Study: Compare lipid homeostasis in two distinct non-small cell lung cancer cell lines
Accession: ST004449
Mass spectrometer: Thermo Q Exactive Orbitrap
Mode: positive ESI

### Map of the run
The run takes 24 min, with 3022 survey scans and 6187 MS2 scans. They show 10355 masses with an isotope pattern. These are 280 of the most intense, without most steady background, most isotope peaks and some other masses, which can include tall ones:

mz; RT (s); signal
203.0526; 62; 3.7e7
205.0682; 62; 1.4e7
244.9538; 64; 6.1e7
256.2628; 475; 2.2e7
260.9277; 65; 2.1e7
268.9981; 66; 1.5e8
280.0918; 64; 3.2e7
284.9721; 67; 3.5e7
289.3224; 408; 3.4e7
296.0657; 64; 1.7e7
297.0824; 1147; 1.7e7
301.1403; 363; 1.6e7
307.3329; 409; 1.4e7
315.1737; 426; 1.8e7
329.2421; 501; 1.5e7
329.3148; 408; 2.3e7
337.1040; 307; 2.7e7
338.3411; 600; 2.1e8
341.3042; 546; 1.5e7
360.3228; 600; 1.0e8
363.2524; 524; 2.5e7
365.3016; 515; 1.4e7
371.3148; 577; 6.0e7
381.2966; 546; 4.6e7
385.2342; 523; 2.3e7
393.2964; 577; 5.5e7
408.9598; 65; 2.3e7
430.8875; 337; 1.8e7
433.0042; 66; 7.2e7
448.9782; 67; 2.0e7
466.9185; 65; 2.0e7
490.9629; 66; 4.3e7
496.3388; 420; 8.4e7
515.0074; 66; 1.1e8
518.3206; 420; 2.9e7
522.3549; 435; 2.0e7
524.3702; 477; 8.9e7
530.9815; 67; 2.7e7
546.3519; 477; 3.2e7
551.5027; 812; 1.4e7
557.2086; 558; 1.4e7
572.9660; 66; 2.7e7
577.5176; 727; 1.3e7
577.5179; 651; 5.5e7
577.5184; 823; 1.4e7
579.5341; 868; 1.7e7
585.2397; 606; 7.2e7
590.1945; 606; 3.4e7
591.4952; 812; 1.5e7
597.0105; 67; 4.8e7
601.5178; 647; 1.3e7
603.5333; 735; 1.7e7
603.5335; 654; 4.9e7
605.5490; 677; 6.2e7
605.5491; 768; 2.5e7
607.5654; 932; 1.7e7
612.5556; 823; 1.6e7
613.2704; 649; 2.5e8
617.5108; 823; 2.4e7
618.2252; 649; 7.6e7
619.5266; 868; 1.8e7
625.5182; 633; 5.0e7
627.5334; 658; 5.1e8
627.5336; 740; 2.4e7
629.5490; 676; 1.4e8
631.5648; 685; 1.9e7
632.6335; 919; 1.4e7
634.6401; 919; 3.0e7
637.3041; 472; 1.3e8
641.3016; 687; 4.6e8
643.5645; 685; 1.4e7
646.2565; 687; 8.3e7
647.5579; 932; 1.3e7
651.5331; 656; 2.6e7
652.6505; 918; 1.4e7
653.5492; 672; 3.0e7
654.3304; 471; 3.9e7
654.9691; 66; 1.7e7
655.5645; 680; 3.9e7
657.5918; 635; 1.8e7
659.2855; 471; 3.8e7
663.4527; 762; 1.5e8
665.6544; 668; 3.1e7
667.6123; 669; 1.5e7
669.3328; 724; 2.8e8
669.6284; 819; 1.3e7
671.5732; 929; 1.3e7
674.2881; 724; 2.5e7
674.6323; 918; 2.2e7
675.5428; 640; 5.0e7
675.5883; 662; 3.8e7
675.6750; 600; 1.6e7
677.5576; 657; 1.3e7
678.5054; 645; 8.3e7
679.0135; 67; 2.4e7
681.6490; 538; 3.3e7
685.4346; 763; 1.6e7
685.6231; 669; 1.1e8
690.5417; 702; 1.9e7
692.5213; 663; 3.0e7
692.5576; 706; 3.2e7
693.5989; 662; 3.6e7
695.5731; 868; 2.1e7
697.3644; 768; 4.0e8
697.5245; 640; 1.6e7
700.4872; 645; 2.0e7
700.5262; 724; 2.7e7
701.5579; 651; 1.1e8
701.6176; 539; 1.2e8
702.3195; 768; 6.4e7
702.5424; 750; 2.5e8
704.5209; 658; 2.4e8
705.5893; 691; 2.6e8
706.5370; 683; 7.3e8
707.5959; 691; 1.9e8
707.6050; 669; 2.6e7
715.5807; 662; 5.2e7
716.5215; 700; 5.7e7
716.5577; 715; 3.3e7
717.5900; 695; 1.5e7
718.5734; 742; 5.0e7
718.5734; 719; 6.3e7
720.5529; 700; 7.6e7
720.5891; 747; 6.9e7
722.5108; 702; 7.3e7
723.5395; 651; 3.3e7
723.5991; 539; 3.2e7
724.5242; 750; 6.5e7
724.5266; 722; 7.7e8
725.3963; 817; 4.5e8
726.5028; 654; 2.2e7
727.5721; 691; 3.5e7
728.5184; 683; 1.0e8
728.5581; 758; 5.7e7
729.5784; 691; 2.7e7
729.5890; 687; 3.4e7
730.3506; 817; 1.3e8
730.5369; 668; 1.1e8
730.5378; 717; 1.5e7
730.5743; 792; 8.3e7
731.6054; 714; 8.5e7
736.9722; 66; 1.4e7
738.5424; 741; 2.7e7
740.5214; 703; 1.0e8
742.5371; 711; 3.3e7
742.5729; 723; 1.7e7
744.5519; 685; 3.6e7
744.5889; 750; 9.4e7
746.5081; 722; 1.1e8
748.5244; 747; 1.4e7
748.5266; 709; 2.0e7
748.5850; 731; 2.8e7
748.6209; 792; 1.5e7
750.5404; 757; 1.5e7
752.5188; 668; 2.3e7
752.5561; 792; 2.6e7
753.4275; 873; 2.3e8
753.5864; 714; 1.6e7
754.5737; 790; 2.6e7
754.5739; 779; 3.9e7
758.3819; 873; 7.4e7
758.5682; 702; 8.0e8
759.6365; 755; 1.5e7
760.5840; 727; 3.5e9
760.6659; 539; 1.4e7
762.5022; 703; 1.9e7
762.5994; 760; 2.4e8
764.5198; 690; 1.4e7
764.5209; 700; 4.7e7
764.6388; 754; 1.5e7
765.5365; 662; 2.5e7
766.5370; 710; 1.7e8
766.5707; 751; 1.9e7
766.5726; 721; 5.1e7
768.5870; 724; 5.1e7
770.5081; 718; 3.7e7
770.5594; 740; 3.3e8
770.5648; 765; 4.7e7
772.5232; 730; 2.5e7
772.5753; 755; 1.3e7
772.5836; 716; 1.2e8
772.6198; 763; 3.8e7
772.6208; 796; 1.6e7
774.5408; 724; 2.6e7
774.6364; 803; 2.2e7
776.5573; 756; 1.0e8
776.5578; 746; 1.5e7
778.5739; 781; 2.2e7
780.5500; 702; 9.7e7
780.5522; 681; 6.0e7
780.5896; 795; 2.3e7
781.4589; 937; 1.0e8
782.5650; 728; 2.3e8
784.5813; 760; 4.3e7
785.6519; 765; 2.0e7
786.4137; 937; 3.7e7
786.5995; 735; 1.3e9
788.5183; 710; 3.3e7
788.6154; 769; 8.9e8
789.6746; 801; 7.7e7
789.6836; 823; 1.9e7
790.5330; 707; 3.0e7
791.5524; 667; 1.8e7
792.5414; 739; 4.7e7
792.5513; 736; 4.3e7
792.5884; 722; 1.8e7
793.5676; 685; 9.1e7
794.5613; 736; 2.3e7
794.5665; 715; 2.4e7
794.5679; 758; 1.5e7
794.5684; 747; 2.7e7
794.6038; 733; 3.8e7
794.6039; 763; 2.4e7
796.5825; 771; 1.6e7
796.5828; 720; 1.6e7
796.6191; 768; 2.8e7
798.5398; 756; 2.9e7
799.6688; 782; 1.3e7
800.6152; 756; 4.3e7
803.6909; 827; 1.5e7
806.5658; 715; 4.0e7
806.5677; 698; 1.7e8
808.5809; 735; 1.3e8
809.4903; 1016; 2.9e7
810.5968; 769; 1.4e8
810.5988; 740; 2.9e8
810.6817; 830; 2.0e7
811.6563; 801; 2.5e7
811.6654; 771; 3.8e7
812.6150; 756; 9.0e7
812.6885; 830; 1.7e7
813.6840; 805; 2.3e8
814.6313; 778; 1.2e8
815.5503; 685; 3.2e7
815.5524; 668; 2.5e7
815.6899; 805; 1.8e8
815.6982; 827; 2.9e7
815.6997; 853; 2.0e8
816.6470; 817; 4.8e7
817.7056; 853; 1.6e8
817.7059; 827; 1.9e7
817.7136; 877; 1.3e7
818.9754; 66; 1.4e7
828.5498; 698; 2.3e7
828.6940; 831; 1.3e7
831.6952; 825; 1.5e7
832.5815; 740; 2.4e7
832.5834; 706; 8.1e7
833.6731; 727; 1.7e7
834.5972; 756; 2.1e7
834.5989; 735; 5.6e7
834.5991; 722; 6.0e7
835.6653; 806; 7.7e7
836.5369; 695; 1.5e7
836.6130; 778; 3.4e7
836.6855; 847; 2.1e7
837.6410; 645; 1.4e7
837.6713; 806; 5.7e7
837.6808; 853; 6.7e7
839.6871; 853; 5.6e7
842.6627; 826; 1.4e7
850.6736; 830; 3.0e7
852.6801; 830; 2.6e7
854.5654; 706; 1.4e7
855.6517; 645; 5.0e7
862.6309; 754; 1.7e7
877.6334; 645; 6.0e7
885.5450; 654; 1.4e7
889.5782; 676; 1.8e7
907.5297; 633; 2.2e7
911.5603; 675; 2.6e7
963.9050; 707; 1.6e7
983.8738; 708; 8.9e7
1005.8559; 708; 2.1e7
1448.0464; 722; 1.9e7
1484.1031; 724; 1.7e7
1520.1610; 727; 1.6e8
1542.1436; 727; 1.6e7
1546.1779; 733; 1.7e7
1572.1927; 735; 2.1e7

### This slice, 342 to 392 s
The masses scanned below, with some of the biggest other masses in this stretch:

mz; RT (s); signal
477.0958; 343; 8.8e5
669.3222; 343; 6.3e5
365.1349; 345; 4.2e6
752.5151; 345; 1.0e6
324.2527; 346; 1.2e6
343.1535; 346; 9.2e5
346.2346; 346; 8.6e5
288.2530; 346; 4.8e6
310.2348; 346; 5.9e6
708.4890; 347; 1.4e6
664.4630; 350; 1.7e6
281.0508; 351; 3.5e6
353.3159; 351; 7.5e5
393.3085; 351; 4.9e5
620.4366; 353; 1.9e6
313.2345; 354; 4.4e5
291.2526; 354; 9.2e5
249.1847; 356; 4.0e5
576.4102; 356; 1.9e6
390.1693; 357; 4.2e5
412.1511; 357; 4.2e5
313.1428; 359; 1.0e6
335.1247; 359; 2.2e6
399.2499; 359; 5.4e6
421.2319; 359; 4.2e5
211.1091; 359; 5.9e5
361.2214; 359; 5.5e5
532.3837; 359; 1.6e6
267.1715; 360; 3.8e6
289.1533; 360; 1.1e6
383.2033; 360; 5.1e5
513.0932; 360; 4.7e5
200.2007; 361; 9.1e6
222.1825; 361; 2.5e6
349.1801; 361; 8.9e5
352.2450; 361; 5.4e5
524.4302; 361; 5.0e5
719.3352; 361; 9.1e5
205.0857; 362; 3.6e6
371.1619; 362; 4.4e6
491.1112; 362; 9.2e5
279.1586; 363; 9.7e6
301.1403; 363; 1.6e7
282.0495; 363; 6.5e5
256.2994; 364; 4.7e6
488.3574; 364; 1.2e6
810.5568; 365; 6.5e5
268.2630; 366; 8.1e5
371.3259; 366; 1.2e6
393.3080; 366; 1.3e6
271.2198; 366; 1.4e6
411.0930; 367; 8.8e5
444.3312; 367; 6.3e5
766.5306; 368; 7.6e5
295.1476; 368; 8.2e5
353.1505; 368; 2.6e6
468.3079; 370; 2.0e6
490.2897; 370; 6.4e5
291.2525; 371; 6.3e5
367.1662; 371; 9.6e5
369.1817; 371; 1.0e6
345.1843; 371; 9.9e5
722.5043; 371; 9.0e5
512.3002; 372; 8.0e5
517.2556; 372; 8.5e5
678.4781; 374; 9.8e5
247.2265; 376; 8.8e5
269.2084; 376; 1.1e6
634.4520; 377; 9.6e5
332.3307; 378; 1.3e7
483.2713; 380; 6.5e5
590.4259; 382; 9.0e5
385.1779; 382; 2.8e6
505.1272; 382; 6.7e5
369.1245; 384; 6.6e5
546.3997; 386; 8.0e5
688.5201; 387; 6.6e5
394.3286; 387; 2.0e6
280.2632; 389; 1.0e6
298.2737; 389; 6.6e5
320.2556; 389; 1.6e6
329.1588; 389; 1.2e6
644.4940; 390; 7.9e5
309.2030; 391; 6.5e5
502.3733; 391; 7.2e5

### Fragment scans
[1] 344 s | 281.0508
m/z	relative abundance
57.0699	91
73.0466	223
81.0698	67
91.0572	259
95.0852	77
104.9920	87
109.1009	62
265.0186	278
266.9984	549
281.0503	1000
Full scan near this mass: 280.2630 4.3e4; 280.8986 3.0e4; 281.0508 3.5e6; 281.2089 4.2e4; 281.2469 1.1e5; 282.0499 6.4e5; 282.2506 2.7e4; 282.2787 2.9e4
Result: Reads as siloxane background ion. (p = 0.95)

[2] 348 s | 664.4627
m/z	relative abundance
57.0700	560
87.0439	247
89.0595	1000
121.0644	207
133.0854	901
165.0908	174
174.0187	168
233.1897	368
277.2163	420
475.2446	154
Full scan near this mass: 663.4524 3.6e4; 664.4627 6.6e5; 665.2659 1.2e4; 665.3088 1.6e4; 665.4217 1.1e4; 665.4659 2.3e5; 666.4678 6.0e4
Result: Tentatively Oxtoxynol-10, CC(C)(C)CC(C)(C)c1ccc(OCCOCCOCCOCCOCCOCCOCCOCCOCCOCCO)cc1 (C34H62O11, [M+NH4]+). (p = 0.52). Likely class: Benzene and substituted derivatives.
Peak assignments: 57.0700: C4H9+; 87.0439: C4H7O2+; 89.0595: C4H9O2+; 121.0644: C8H9O+; 133.0854: C6H13O3+; 165.0908: C10H13O2+; 233.1897: C16H25O+; 277.2163: C18H29O2+
Structure candidates for C34H62O11 [M+NH4]+, most likely first: Oxtoxynol-10, CC(C)(C)CC(C)(C)c1ccc(OCCOCCOCCOCCOCCOCCOCCOCCOCCOCCO)cc1, p=52%; CCCCCCCCc1ccc(OCCOCCOCCOCCOCCOCCOCCOCCOCCOCCO)cc1, p=7%; none of these, p=41%

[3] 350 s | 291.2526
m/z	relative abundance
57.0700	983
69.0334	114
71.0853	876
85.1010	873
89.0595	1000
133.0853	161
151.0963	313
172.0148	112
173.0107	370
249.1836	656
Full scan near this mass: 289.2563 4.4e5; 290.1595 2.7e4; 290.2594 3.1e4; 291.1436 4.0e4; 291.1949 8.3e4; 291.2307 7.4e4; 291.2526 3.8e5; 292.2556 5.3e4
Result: [M+H]+ of C16H34O4; a weak lead is 2-[2-(2-decoxyethoxy)ethoxy]ethanol, CCCCCCCCCCOCCOCCOCCO or something close to it. (p = 0.50).
Peak assignments: 57.0700: C4H9+; 69.0334: C4H5O+; 71.0853: C5H11+; 85.1010: C6H13+; 151.0963: C6H15O4+ (loss of C10H20)
Structure candidates for C16H34O4 [M+H]+, most likely first: 2-[2-(2-decoxyethoxy)ethoxy]ethanol, CCCCCCCCCCOCCOCCOCCO, p=43%; none of these, p=57%

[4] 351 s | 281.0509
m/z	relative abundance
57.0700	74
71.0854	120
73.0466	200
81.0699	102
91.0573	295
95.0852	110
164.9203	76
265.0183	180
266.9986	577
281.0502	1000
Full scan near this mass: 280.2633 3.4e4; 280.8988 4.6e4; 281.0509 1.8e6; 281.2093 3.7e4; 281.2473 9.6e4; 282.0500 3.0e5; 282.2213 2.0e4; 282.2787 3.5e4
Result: Reads as siloxane background ion. (p = 0.95)

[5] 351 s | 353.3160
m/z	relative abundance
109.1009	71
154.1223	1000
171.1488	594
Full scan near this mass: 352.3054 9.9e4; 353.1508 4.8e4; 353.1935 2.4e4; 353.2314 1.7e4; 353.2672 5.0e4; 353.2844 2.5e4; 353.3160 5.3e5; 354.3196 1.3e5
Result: The ion is C21H41N2O2+. (p = 1.00).
Peak assignments: 109.1009: C8H13+; 154.1223: C9H16NO+ (loss of C12H25NO); 171.1488: C9H19N2O+ (loss of C12H22O)

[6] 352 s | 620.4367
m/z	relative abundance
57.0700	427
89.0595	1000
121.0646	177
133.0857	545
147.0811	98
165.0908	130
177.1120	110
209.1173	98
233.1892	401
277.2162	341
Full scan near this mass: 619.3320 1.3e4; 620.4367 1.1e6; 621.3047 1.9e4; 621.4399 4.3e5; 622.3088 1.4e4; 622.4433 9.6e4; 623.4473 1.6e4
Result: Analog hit: Nonoxynol-9 | CCCCCCCCCc1ccc(OCCOCCOCCOCCOCCOCCOCCOCCOCCO)cc1 | [M+NH4]+ | delta -14.0157 | -CH2. So [M+NH4]+ of C32H58O10. Most simply one CH2 fewer (demethylated form or lower homolog), position undetermined. The scaffold is a hypothesis.
Peak assignments: 57.0700: C4H9+; 89.0595: C4H9O2+; 121.0646: C8H9O+; 133.0857: C6H13O3+; 147.0811: C10H11O+; 165.0908: C10H13O2+; 177.1120: C8H17O4+; 209.1173: C12H17O3+; 233.1892: C16H25O+; 277.2162: C18H29O2+

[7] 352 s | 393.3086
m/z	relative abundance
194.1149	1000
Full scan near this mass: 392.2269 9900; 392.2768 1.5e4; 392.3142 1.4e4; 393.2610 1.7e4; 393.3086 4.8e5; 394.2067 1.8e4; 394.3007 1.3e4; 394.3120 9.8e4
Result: [M+Na]+ of C21H42N2O3; a weak lead is Myristamidopropyl betaine, CCCCCCCCCCCCCC(=O)NCCC[N+](C)(C)CC(=O)[O-] or something close to it. (p = 0.69). Likely class: Carboxylic acids and derivatives. A better scan would help confirm this.
Peak assignments: 194.1149: C9H17NNaO2+ (loss of C12H25NO)

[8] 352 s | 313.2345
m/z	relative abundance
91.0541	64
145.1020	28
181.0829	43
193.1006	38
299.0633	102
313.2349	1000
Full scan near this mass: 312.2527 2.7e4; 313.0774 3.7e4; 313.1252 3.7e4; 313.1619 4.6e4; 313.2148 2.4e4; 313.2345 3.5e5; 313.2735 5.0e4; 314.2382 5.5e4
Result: Elutes with scan 3, and together they fit one molecule, C16H34O4, as [M+H]+ there and [M+Na]+ here. So this ion is probably C16H34NaO4+.

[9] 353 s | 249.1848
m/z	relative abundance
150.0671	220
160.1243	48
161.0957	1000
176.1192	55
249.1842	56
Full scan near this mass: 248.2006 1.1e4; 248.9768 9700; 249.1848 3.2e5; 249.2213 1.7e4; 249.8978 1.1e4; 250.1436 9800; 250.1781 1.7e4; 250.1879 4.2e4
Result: The ion is C16H25O2+. (p = 0.98).
Peak assignments: 150.0671: C9H10O2+•; 161.0957: C11H13O+ (loss of C5H12O); 249.1842: C16H25O2+ (precursor)

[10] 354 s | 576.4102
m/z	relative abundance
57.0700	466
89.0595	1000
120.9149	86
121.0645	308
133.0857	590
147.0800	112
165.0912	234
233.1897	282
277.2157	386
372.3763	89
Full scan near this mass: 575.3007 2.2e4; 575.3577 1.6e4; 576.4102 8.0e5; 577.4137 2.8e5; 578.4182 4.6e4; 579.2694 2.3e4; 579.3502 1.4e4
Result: [M+NH4]+ of C30H54O9, probably Anapoe-X-114, CC(C)(C)CC(C)(C)c1ccc(OCCOCCOCCOCCOCCOCCOCCOCCO)cc1. (p = 0.70). Likely class: Benzene and substituted derivatives.
Peak assignments: 57.0700: C4H9+ (*C(C)(C)C); 89.0595: C4H9O2+ (*CCOCCO); 121.0645: C8H9O+; 133.0857: C6H13O3+ (*CCOCCOCCO); 147.0800: C10H11O+; 165.0912: C10H13O2+; 233.1897: C16H25O+ (*CCOc1ccc(C(C)(C)CC(C)(C)C)cc1); 277.2157: C18H29O2+ (*CCOCCOc1ccc(C(C)(C)CC(C)(C)C)cc1)
Structure candidates for C30H54O9 [M+NH4]+, most likely first: Anapoe-X-114, CC(C)(C)CC(C)(C)c1ccc(OCCOCCOCCOCCOCCOCCOCCOCCO)cc1, p=70%; none of these, p=30%

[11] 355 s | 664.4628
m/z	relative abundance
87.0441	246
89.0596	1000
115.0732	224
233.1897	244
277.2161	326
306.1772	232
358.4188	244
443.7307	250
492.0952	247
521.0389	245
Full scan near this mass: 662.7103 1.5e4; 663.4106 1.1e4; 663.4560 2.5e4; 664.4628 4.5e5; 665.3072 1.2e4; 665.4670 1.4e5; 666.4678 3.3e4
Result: Tentative composition C34H66NO11+. (p = 0.56).
Peak assignments: 87.0441: C4H7O2+; 89.0596: C4H9O2+; 233.1897: C16H25O+; 277.2161: C18H29O2+
Structure candidates for C34H62O11 [M+NH4]+, most likely first: Oxtoxynol-10, CC(C)(C)CC(C)(C)c1ccc(OCCOCCOCCOCCOCCOCCOCCOCCOCCOCCO)cc1, p=22%; CC(C)(C)c1ccc(OCCOCCOCCOCCOCCOCCOCCOCCOCCOCCO)c(C(C)(C)C)c1, p=4%; none of these, p=74%

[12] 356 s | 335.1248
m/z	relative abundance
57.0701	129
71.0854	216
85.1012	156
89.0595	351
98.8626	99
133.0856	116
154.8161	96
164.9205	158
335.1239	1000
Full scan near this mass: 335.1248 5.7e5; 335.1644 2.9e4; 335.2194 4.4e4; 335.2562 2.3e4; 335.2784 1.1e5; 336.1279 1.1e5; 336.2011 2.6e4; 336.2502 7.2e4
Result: Likely Benzyl butyl phthalate, CCCCOC(=O)c1ccccc1C(=O)OCc1ccccc1 or a close isomer (C19H20O4, [M+Na]+). (p = 0.87). Likely class: Benzene and substituted derivatives. Another ion of the same compound would help confirm this.
Peak assignments: 57.0701: C4H9+; 71.0854: C5H11+; 85.1012: C6H13+; 335.1239: C19H20NaO4+ (precursor)

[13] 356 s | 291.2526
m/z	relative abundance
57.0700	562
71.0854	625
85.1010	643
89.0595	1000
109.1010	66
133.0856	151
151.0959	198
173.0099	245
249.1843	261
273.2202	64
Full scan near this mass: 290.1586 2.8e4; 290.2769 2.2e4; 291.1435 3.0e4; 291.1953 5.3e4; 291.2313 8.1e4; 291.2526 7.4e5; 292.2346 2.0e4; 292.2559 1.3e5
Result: Likely 2-[2-(2-decoxyethoxy)ethoxy]ethanol, CCCCCCCCCCOCCOCCOCCO or a close isomer (C16H34O4, [M+H]+). (p = 0.71). Likely class: Organooxygen compounds.
Peak assignments: 57.0700: C4H9+; 71.0854: C5H11+; 85.1010: C6H13+; 109.1010: C8H13+; 151.0959: C6H15O4+ (loss of C10H20)

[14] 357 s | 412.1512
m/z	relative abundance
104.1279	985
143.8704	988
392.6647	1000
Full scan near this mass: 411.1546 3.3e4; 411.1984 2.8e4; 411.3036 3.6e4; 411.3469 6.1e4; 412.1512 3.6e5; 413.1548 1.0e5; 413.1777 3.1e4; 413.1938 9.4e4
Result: The ion is C24H23NNaO4+. Another ion of the same compound would help confirm this. Much of the strong signal is not assigned to this ion.

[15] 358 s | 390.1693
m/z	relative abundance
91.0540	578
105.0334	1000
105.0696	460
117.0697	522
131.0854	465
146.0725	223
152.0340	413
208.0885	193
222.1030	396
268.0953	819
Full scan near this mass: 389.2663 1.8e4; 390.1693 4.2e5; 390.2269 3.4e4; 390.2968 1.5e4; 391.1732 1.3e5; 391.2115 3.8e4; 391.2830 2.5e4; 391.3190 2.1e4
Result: The ion is C24H24NO4+. (p = 0.92).
Peak assignments: 91.0540: C7H7+; 105.0334: C7H5O+; 105.0696: C8H9+; 117.0697: C9H9+; 131.0854: C10H11+; 146.0725: C10H10O+•; 152.0340: C7H6NO3+; 208.0885: C15H12O+•; 222.1030: C16H14O+•; 268.0953: C16H14NO3+ (loss of C8H10O)

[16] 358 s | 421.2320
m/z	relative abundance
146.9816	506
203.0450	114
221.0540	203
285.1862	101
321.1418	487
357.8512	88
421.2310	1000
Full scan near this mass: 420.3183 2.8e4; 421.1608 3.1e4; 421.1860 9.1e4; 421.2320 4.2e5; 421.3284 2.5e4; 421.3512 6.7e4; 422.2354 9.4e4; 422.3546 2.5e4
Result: Likely formula C18H39O7P ([M+Na]+, ion C18H39NaO7P+).

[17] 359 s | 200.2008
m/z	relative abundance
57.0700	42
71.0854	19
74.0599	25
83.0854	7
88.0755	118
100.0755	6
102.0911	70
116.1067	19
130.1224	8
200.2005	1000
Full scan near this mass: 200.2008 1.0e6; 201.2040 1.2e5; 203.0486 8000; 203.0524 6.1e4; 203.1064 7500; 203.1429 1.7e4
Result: The ion is C12H26NO+. (p = 1.00). Likely class: Fatty Acyls.
Peak assignments: 57.0700: C4H9+ (loss of C8H17NO); 71.0854: C5H11+ (loss of C7H15NO); 74.0599: C3H8NO+ (loss of C9H18); 83.0854: C6H11+ (loss of C6H15NO); 88.0755: C4H10NO+ (loss of C8H16); 100.0755: C5H10NO+ (loss of C7H16); 102.0911: C5H12NO+ (loss of C7H14); 116.1067: C6H14NO+ (loss of C6H12); 130.1224: C7H16NO+ (loss of C5H10); 200.2005: C12H26NO+ (precursor)

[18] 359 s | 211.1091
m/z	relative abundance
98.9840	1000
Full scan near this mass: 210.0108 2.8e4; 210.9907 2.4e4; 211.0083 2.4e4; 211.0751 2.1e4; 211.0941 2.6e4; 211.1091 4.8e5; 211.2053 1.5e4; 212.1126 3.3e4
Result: Tentatively Di-n-butyl phosphate, CCCCOP(=O)(O)OCCCC (C8H19O4P, [M+H]+). (p = 0.62). Likely class: Organic phosphoric acids and derivatives.
Peak assignments: 98.9840: H4O4P+ (loss of C8H16)
Structure candidates for C8H19O4P [M+H]+, most likely first: Di-n-butyl phosphate, CCCCOP(=O)(O)OCCCC, p=62%; bis(2-methylpropyl) hydrogen phosphate, CC(C)COP(=O)(O)OCC(C)C, p=5%; none of these, p=33%

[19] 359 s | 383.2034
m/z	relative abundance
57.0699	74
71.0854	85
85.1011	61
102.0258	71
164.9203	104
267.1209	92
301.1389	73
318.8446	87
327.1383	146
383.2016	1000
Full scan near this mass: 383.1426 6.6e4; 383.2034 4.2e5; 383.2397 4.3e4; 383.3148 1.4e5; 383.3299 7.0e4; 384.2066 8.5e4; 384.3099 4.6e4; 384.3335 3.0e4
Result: Tentative composition C18H32NaO7+.

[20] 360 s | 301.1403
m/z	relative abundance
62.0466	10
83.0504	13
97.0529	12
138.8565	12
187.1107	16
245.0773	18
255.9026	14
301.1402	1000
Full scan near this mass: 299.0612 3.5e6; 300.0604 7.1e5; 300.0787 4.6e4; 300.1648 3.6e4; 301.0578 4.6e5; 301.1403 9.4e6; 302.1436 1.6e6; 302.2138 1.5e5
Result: Tentative composition C16H22NaO4+.

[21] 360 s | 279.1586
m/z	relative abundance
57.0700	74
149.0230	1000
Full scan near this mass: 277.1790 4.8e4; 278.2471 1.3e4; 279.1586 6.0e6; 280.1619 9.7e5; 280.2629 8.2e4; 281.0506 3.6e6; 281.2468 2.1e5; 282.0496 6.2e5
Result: The ion is C16H23O4+. (p = 1.00). Likely class: Benzene and substituted derivatives. May be an in-source fragment.
Peak assignments: 57.0700: C4H9+; 149.0230: C8H5O3+ (loss of C8H18O)

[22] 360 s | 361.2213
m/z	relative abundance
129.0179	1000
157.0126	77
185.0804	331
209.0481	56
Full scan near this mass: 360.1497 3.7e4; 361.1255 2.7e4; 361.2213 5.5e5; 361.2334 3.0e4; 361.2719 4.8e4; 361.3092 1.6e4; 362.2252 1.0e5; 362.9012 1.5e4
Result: [M+H]+ of C18H32O7, probably Tributyl citrate, CCCCOC(=O)CC(O)(CC(=O)OCCCC)C(=O)OCCCC. (p = 0.82). Likely class: Carboxylic acids and derivatives.
Peak assignments: 129.0179: C5H5O4+; 157.0126: C6H5O5+; 185.0804: C9H13O4+ (loss of C9H20O3)
Structure candidates for C18H32O7 [M+H]+, most likely first: Tributyl citrate, CCCCOC(=O)CC(O)(CC(=O)OCCCC)C(=O)OCCCC, p=82%; tris(2-methylpropyl) 2-hydroxypropane-1,2,3-tricarboxylate, CC(C)COC(=O)CC(O)(CC(=O)OCC(C)C)C(=O)OCC(C)C, p=5%; none of these, p=13%

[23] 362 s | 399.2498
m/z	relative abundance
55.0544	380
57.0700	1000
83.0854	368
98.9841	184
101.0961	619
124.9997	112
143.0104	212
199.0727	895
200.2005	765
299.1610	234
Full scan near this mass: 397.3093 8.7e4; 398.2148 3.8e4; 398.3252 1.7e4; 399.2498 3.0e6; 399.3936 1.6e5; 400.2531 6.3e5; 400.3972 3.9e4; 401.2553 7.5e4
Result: Comes out with scan 16, and the two masses fit one molecule, C18H39O7P, as [M+Na]+ there and [M+H]+ here. Best structure, with high confidence: Tri(butoxyethyl)phosphate, CCCCOCCOP(=O)(OCCOCCCC)OCCOCCCC (C18H39O7P, [M+H]+). (p = 0.95). Likely class: Organic phosphoric acids and derivatives.
Peak assignments: 55.0544: C4H7+; 57.0700: C4H9+ (*CCCC); 83.0854: C6H11+; 98.9841: H4O4P+; 101.0961: C6H13O+ (*CCOCCCC); 124.9997: C2H6O4P+; 143.0104: C2H8O5P+; 199.0727: C6H16O5P+; 299.1610: C12H28O6P+ (*OP(=O)(OCCOCCCC)OCCOCCCC)
Structure candidates for C18H39O7P [M+H]+, most likely first: Tri(butoxyethyl)phosphate, CCCCOCCOP(=O)(OCCOCCCC)OCCOCCCC, p=95%; none of these, p=5%

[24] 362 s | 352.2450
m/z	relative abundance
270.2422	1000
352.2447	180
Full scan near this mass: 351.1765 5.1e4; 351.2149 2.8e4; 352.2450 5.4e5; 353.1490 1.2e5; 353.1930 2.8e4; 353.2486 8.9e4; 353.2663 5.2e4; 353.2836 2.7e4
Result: Ranked ion formulas (unconfirmed): C18H35NNaO4+, score 0.25.

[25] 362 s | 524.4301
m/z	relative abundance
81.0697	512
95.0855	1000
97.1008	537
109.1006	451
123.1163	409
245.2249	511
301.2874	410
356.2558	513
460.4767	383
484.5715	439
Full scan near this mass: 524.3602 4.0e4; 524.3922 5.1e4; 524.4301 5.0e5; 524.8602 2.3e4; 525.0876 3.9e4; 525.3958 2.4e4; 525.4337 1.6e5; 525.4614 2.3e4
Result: Tentative composition C31H58NO5+. (p = 0.66).
Peak assignments: 81.0697: C6H9+; 95.0855: C7H11+; 97.1008: C7H13+; 109.1006: C8H13+; 123.1163: C9H15+; 245.2249: C18H29+; 301.2874: C22H37+

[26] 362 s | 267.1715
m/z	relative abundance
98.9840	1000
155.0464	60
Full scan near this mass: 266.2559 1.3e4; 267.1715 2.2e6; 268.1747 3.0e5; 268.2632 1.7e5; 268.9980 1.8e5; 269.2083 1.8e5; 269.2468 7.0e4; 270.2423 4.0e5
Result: [M+H]+ of C12H27O4P, probably Tributyl phosphate, CCCCOP(=O)(OCCCC)OCCCC. (p = 0.75).
Peak assignments: 98.9840: H4O4P+ (loss of C12H24); 155.0464: C4H12O4P+ (loss of C8H16)
Structure candidates for C12H27O4P [M+H]+, most likely first: Tributyl phosphate, CCCCOP(=O)(OCCCC)OCCCC, p=75%; Triisobutyl phosphate, CC(C)COP(=O)(OCC(C)C)OCC(C)C, p=6%; none of these, p=19%

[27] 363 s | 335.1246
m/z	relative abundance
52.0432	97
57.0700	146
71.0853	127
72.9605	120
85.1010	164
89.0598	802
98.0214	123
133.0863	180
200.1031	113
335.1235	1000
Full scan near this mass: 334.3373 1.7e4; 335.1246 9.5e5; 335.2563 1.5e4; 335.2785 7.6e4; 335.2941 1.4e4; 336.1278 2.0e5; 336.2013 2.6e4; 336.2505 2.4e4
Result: Likely formula C19H20O4 ([M+Na]+, ion C19H20NaO4+). Another ion of the same compound would help confirm this. (p = 0.86).
Peak assignments: 57.0700: C4H9+; 71.0853: C5H11+; 85.1010: C6H13+; 335.1235: C19H20NaO4+ (precursor)

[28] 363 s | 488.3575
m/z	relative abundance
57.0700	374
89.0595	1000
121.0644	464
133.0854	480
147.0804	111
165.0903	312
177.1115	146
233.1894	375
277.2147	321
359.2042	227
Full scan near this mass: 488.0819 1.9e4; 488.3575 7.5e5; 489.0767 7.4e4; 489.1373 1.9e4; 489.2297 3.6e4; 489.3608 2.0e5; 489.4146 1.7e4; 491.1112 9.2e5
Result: [M+NH4]+ of C26H46O7, probably CC(C)(C)CC(C)(C)c1ccc(OCCOCCOCCOCCOCCOCCO)cc1. (p = 0.76). Likely class: Benzene and substituted derivatives.
Peak assignments: 57.0700: C4H9+ (*C(C)(C)C); 121.0644: C8H9O+; 147.0804: C10H11O+; 165.0903: C10H13O2+; 233.1894: C16H25O+ (*CCOc1ccc(C(C)(C)CC(C)(C)C)cc1)
Structure candidates for C26H46O7 [M+NH4]+, most likely first: CC(C)(C)CC(C)(C)c1ccc(OCCOCCOCCOCCOCCOCCO)cc1, p=76%; none of these, p=24%

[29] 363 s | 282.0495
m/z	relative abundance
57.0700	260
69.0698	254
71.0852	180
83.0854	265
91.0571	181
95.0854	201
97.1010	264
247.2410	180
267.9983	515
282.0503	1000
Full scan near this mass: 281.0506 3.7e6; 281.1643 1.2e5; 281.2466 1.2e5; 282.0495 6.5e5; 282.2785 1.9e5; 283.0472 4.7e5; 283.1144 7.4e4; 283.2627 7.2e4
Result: Low-mass fragments fit 71.0852 C5H11+, 69.0698 C5H9+, 57.0700 C4H9+.

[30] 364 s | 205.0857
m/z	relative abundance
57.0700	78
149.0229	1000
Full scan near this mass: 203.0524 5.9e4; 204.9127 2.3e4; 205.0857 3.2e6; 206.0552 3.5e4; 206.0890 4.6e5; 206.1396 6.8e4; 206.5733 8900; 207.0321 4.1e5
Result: The ion is C12H13O3+. (p = 1.00).
Peak assignments: 57.0700: C4H9+ (loss of C8H4O3); 149.0229: C8H5O3+ (loss of C4H8)

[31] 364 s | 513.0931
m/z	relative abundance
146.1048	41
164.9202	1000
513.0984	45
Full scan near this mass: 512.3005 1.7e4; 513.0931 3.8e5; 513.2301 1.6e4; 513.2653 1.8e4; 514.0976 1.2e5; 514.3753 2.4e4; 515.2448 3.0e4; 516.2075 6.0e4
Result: Reads as inorganic or metal-containing ion. (p = 0.65)

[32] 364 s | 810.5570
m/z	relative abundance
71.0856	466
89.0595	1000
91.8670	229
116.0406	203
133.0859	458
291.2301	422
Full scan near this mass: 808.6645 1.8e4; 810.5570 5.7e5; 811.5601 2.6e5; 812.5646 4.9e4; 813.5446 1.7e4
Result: Tentatively CCCCCCCCCc1ccc(OCCOCCOCCOCCOCCOCCOCCOCCOCCOCCOCCOCCOCCO)cc1 (C41H76O14, [M+NH4]+). (p = 0.59).
Peak assignments: 71.0856: C5H11+; 89.0595: C4H9O2+; 133.0859: C6H13O3+
Structure candidates for C41H76O14 [M+NH4]+, most likely first: CCCCCCCCCc1ccc(OCCOCCOCCOCCOCCOCCOCCOCCOCCOCCOCCOCCOCCO)cc1, p=59%; none of these, p=41%

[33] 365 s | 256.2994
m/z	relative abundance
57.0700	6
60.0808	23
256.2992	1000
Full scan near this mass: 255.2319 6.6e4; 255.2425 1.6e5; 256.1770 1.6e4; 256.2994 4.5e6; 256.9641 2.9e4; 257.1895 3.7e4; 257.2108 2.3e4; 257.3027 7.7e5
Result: Likely Trimethyltetradecylammonium, CCCCCCCCCCCCCC[N+](C)(C)C or a close isomer (C17H38N, [M]+). (p = 0.82). Likely class: Organonitrogen compounds.
Peak assignments: 57.0700: C4H9+ (loss of C13H29N); 60.0808: C3H10N+ (loss of C14H28); 256.2992: C17H38N+ (precursor)

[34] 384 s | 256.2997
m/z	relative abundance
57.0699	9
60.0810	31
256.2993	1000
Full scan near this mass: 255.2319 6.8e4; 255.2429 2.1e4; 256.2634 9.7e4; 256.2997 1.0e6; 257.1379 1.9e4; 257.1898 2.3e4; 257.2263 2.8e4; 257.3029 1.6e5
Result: Likely Trimethyltetradecylammonium, CCCCCCCCCCCCCC[N+](C)(C)C or a close isomer (C17H38N, [M]+). (p = 0.82). Likely class: Organonitrogen compounds.
Peak assignments: 57.0699: C4H9+ (loss of C13H29N); 60.0810: C3H10N+ (loss of C14H28); 256.2993: C17H38N+ (precursor)

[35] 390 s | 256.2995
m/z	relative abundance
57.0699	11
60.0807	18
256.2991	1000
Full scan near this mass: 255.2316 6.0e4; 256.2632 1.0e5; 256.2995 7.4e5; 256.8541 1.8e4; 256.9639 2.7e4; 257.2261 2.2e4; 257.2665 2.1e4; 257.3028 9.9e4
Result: Likely Trimethyltetradecylammonium, CCCCCCCCCCCCCC[N+](C)(C)C or a close isomer (C17H38N, [M]+). (p = 0.82). Likely class: Organonitrogen compounds.
Peak assignments: 57.0699: C4H9+ (loss of C13H29N); 60.0807: C3H10N+ (loss of C14H28); 256.2991: C17H38N+ (precursor)

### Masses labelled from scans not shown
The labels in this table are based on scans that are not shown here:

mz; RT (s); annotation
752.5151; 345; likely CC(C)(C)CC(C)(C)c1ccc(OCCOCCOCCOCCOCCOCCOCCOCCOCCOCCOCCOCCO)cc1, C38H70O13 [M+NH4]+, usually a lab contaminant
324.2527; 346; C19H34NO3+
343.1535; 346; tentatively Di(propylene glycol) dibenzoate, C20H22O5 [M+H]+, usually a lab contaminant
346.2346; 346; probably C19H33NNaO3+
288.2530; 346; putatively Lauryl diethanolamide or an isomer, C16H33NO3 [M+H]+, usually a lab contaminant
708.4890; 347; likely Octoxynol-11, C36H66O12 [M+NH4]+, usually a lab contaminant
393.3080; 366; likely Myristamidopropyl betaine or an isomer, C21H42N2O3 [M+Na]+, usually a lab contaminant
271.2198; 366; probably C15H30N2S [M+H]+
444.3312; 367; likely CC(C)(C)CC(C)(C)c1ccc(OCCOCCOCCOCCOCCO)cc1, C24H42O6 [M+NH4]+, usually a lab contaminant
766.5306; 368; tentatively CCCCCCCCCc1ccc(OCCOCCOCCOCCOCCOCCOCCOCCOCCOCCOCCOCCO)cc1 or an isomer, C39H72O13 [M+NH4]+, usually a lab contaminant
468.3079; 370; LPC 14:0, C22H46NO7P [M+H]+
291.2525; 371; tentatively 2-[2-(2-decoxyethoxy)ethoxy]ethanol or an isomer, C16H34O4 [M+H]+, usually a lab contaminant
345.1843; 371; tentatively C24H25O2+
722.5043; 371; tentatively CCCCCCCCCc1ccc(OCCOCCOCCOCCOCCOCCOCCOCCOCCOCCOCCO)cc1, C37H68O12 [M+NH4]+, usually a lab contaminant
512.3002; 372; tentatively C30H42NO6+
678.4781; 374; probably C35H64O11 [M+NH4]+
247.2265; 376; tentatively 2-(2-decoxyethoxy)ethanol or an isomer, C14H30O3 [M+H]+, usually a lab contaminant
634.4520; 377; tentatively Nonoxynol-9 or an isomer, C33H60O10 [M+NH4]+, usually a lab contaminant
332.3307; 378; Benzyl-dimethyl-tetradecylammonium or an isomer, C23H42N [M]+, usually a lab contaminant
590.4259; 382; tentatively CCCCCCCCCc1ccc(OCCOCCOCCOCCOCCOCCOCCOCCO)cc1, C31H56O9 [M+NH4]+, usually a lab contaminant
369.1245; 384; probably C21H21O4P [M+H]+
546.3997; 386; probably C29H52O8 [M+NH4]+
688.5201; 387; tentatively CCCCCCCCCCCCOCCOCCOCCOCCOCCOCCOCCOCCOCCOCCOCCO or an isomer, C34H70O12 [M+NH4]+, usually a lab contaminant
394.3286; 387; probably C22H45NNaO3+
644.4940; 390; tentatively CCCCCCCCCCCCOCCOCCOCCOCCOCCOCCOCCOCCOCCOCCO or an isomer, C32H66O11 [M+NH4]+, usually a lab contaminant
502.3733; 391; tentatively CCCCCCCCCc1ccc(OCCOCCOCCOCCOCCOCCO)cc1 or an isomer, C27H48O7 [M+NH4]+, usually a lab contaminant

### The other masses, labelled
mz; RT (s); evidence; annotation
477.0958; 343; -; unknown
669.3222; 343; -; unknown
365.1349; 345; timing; probably [M+Na]+ of the molecule that gives 343.1535 (tentatively Di(propylene glycol) dibenzoate), usually a lab contaminant
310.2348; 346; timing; probably [M+Na]+ of the molecule that gives 288.2530 (putatively Lauryl diethanolamide or an isomer), usually a lab contaminant
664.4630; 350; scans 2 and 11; tentatively Oxtoxynol-10, C34H62O11 [M+NH4]+, usually a lab contaminant
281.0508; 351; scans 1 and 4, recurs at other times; probably a siloxane background ion (perhaps background, or a peak's tail)
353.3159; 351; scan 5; C21H41N2O2+
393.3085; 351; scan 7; tentatively Myristamidopropyl betaine or an isomer, C21H42N2O3 [M+Na]+, usually a lab contaminant
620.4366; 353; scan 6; probably C32H58O10 [M+NH4]+
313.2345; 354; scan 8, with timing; probably [M+Na]+ of the molecule that gives 291.2526 (likely 2-[2-(2-decoxyethoxy)ethoxy]ethanol or an isomer), usually a lab contaminant
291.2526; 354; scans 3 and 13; likely 2-[2-(2-decoxyethoxy)ethoxy]ethanol or an isomer, C16H34O4 [M+H]+, usually a lab contaminant
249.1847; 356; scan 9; C16H25O2+
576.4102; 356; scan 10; likely Anapoe-X-114, C30H54O9 [M+NH4]+, usually a lab contaminant
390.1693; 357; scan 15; C24H24NO4+
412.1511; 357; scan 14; probably C24H23NNaO4+ (the spectrum may be mixed)
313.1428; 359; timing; probably [M+H]+ of the molecule that gives 335.1247 (likely Benzyl butyl phthalate or an isomer), usually a lab contaminant
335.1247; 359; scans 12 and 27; likely Benzyl butyl phthalate or an isomer, C19H20O4 [M+Na]+, usually a lab contaminant
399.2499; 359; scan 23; Tri(butoxyethyl)phosphate, C18H39O7P [M+H]+, usually a lab contaminant
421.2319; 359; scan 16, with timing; probably [M+Na]+ of the molecule that gives 399.2499 (Tri(butoxyethyl)phosphate), usually a lab contaminant
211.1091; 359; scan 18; tentatively Di-n-butyl phosphate, C8H19O4P [M+H]+, usually a lab contaminant
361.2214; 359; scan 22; likely Tributyl citrate, C18H32O7 [M+H]+, usually a lab contaminant
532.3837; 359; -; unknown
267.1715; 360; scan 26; likely Tributyl phosphate, C12H27O4P [M+H]+, usually a lab contaminant
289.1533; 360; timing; probably [M+Na]+ of the molecule that gives 267.1715 (likely Tributyl phosphate), usually a lab contaminant
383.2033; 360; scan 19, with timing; probably [M+Na]+ of the molecule that gives 361.2214 (likely Tributyl citrate), usually a lab contaminant
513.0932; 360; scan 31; probably an inorganic or metal-containing ion
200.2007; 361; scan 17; C12H26NO+
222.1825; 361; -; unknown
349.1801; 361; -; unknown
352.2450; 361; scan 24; unknown
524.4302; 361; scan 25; tentatively C31H58NO5+
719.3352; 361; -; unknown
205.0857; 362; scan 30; C12H13O3+
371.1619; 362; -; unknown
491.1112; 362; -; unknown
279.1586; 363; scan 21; C16H23O4+
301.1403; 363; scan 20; tentatively C16H22NaO4+
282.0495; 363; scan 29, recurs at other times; unknown (perhaps background, or a peak's tail)
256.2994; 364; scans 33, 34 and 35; likely Trimethyltetradecylammonium or an isomer, C17H38N [M]+, usually a lab contaminant
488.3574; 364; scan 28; likely CC(C)(C)CC(C)(C)c1ccc(OCCOCCOCCOCCOCCOCCO)cc1, C26H46O7 [M+NH4]+, usually a lab contaminant
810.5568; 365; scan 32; tentatively CCCCCCCCCc1ccc(OCCOCCOCCOCCOCCOCCOCCOCCOCCOCCOCCOCCOCCO)cc1, C41H76O14 [M+NH4]+, usually a lab contaminant
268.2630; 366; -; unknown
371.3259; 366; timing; probably [M+H]+ of the molecule that gives 393.3080 (likely Myristamidopropyl betaine or an isomer), usually a lab contaminant
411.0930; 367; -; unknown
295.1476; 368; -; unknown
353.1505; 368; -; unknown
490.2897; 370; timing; probably [M+Na]+ of the molecule that gives 468.3079 (LPC 14:0)
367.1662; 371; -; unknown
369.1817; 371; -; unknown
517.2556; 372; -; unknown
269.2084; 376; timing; probably [M+Na]+ of the molecule that gives 247.2265 (tentatively 2-(2-decoxyethoxy)ethanol or an isomer), usually a lab contaminant
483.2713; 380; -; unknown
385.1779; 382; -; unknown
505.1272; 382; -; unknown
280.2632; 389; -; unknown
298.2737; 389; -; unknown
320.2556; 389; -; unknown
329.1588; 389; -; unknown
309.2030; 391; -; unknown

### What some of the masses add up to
- At 346 s, 2 masses probably come from one molecule, tentatively Di(propylene glycol) dibenzoate (C20H22O5), usually a lab contaminant: 343.1535 [M+H]+ and 365.1349 [M+Na]+.
- At 346 s, 2 masses probably come from one molecule, putatively Lauryl diethanolamide or an isomer (C16H33NO3), usually a lab contaminant: 288.2530 [M+H]+ and 310.2348 [M+Na]+.
- At 354 s, 2 masses probably come from one molecule, likely 2-[2-(2-decoxyethoxy)ethoxy]ethanol or an isomer (C16H34O4), usually a lab contaminant: 291.2526 [M+H]+ and 313.2345 [M+Na]+.
- At 359 s, 2 masses probably come from one molecule, Tri(butoxyethyl)phosphate (C18H39O7P), usually a lab contaminant: 399.2499 [M+H]+ and 421.2319 [M+Na]+.
- At 359 s, 2 masses probably come from one molecule, likely Benzyl butyl phthalate or an isomer (C19H20O4), usually a lab contaminant: 335.1247 [M+Na]+ and 313.1428 [M+H]+.
- At 359 s, 2 masses probably come from one molecule, likely Tributyl citrate (C18H32O7), usually a lab contaminant: 361.2214 [M+H]+ and 383.2033 [M+Na]+.
- At 360 s, 2 masses probably come from one molecule, likely Tributyl phosphate (C12H27O4P), usually a lab contaminant: 267.1715 [M+H]+ and 289.1533 [M+Na]+.
- At 366 s, 2 masses probably come from one molecule, likely Myristamidopropyl betaine or an isomer (C21H42N2O3), usually a lab contaminant: 393.3080 [M+Na]+ and 371.3259 [M+H]+.
- At 370 s, 2 masses probably come from one molecule, LPC 14:0 (C22H46NO7P): 468.3079 [M+H]+ and 490.2897 [M+Na]+.
- At 376 s, 2 masses probably come from one molecule, tentatively 2-(2-decoxyethoxy)ethanol or an isomer (C14H30O3), usually a lab contaminant: 247.2265 [M+H]+ and 269.2084 [M+Na]+.